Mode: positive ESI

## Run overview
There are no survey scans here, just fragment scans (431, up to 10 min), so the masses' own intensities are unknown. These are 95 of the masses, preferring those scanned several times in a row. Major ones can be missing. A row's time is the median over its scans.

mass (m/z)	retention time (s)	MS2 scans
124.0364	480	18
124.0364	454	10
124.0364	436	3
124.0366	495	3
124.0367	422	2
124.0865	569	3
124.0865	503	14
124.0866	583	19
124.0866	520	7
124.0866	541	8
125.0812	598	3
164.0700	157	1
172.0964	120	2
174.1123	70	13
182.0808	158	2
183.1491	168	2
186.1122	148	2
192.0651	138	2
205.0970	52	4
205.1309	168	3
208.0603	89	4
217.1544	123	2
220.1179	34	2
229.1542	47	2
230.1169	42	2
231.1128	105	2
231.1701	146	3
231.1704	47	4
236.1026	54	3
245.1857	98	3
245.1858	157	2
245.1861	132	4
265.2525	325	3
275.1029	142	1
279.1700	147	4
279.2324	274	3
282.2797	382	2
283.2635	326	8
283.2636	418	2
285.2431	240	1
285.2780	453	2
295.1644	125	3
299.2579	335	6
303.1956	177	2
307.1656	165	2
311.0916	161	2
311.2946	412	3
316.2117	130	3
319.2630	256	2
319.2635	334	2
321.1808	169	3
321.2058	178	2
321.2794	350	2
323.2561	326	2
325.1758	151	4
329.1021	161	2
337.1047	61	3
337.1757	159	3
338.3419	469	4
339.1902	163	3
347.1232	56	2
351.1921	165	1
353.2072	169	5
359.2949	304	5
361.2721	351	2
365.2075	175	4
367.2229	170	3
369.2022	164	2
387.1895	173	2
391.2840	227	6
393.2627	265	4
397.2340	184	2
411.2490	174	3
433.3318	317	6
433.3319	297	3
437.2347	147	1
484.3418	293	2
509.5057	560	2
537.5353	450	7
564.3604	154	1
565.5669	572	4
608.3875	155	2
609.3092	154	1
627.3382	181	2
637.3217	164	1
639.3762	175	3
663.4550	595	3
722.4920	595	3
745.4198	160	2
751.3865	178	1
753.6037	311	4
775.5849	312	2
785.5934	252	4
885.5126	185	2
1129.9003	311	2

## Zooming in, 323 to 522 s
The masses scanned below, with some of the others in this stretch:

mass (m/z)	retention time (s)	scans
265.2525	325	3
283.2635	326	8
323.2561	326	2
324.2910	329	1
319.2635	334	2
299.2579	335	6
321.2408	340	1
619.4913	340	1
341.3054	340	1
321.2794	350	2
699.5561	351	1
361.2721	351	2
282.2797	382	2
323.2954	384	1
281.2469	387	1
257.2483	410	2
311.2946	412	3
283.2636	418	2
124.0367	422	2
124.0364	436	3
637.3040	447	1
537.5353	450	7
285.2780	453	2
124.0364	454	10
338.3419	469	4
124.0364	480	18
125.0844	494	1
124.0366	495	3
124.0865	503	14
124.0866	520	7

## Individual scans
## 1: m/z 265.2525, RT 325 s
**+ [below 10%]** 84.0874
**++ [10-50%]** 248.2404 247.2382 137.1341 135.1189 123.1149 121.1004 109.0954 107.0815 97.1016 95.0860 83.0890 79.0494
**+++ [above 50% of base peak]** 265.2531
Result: Ion formula C18H33O+; adduct and structure open.

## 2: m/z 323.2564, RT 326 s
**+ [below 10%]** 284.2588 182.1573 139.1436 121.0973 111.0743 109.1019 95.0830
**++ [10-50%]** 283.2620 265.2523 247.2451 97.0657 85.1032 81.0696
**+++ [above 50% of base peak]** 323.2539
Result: Low-mass fragments fit 109.1019 C8H13+, 97.0657 C6H9O+, 81.0696 C6H9+.

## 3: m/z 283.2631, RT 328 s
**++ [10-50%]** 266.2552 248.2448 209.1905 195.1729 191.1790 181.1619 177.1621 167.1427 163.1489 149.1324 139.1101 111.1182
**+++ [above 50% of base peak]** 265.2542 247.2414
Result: Likely formula C18H34O2 ([M+H]+, ion C18H35O2+).

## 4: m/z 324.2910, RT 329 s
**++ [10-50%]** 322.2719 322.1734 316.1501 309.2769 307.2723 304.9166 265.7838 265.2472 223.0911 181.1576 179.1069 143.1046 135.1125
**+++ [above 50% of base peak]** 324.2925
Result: Tentative composition C20H38NO2+.

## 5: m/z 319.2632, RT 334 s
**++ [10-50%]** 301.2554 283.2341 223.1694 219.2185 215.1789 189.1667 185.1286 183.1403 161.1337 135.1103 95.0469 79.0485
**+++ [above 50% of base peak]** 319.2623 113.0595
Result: Ion formula C21H35O2+; adduct and structure open.

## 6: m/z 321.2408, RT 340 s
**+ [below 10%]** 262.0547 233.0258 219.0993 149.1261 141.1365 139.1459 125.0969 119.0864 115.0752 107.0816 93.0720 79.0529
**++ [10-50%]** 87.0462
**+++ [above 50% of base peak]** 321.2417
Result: Ion formula C18H34NaO3+; adduct and structure open. Another ion of the same compound would help confirm this.

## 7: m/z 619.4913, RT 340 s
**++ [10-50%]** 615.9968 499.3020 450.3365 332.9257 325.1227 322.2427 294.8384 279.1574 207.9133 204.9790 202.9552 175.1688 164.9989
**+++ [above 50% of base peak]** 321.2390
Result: Tentative composition C38H67O6+. A better scan would help confirm this. Much of the strong signal is not assigned to this ion.

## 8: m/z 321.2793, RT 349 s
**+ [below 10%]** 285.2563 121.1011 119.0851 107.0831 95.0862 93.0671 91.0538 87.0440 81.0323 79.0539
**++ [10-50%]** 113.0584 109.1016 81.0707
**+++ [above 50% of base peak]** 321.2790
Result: Tentatively the lipid FA 21:3 (C21H36O2, [M+H]+).
Peak assignments:
79.0539 C6H7+
81.0323 C5H5O+
81.0707 C6H9+
87.0440 C4H7O2+
91.0538 C7H7+
95.0862 C7H11+
109.1016 C8H13+
119.0851 C9H11+
121.1011 C9H13+
285.2563 C21H33+
321.2790 precursor

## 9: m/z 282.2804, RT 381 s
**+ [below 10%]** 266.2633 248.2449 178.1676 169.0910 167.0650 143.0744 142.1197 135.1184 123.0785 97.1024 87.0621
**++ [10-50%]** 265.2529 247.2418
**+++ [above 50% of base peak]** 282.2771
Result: Tentatively the lipid FA 18:1 amide (C18H35NO, [M+H]+).

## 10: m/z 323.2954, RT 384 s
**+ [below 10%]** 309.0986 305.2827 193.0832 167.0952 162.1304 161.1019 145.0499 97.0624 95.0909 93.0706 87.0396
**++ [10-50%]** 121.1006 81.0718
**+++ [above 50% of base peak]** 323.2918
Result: Tentative composition C21H39O2+. Possibly formed in the source.

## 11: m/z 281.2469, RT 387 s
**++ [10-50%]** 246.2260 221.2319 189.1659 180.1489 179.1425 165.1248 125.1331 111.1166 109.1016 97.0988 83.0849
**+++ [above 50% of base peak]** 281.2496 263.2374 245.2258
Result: Mass differences fit 2 H2O to 245.2258. Low-mass fragments fit 125.1331 C9H17+, 111.1166 C8H15+, 109.1016 C8H13+, 83.0849 C6H11+.

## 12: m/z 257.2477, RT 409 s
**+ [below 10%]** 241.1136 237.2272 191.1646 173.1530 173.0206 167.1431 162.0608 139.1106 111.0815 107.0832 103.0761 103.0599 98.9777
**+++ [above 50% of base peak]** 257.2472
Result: Tentative composition C16H33O2+.

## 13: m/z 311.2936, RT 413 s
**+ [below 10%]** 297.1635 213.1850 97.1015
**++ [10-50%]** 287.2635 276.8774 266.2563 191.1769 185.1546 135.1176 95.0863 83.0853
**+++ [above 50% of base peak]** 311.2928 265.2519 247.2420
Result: Tentatively the lipid FA 18:1 ethyl ester (C20H38O2, [M+H]+).
Peak assignments:
83.0853 C6H11+
95.0863 C7H11+
97.1015 C7H13+
135.1176 C10H15+
185.1546 C11H21O2+
213.1850 C13H25O2+
247.2420 C18H31+
265.2519 C18H33O+
311.2928 precursor

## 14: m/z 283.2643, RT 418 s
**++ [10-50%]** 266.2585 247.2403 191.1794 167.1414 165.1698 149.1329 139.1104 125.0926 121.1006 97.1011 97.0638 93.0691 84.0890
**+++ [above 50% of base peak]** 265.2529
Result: Ion formula C18H35O2+; adduct and structure open.

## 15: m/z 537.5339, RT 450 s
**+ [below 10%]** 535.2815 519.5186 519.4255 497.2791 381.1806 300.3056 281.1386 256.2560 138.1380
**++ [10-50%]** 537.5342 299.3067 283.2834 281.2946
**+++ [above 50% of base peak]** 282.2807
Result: [M+H]+ of C34H68N2O2; a weak lead is N-[2-(hexadecanoylamino)ethyl]hexadecanamide, CCCCCCCCCCCCCCCC(=O)NCCNC(=O)CCCCCCCCCCCCCCC or something close to it. A better scan would help confirm this.
Peak assignments:
281.2946 C18H37N2+
282.2807 C18H36NO+
299.3067 C18H39N2O+
537.5342 precursor

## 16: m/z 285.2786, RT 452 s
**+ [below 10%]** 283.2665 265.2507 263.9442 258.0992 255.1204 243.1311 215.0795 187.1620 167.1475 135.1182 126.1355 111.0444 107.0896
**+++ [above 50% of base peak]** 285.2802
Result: Tentative composition C18H37O2+.

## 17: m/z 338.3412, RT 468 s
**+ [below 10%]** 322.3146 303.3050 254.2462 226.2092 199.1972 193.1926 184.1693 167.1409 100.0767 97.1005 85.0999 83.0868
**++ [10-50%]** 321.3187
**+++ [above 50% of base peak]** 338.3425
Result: Ion formula C22H44NO+; adduct and structure open.

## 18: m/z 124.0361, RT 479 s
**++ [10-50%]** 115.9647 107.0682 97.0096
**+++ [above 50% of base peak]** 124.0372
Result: Tentative composition C4H7NNaO2+. A better scan would help confirm this.

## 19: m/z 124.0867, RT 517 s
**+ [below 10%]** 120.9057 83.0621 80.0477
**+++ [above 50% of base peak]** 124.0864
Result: Ion formula C6H10N3+; adduct and structure open. A better scan would help confirm this.

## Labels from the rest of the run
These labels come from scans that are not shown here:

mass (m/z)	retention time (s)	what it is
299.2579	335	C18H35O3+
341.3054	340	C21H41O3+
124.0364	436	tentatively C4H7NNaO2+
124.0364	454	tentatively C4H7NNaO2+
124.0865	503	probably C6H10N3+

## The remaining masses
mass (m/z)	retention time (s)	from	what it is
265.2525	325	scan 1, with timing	probably [M+H-H2O]+ of the molecule that gives 283.2635 (C18H34O2)
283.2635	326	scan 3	probably C18H34O2 [M+H]+
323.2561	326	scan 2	no label
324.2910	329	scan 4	tentatively C20H38NO2+
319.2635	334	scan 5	probably C21H35O2+
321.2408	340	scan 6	probably C18H34NaO3+
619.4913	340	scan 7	tentatively C38H67O6+ (the spectrum may be mixed)
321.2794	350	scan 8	tentatively FA 21:3, C21H36O2 [M+H]+
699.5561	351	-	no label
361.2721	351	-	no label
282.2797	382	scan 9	tentatively FA 18:1 amide, C18H35NO [M+H]+, usually a lab contaminant
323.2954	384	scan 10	tentatively C21H39O2+
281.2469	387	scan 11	no label
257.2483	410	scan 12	tentatively C16H33O2+
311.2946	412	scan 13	tentatively FA 18:1 ethyl ester, C20H38O2 [M+H]+
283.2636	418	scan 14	probably C18H35O2+
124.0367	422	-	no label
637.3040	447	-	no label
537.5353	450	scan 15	tentatively N-[2-(hexadecanoylamino)ethyl]hexadecanamide or an isomer, C34H68N2O2 [M+H]+, usually a lab contaminant
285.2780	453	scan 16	tentatively C18H37O2+
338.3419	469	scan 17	probably C22H44NO+
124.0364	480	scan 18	tentatively C4H7NNaO2+
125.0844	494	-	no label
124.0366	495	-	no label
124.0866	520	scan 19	probably C6H10N3+

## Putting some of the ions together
- At 326 s, 2 masses probably come from one molecule, C18H34O2: 283.2635 [M+H]+ and 265.2525 [M+H-H2O]+.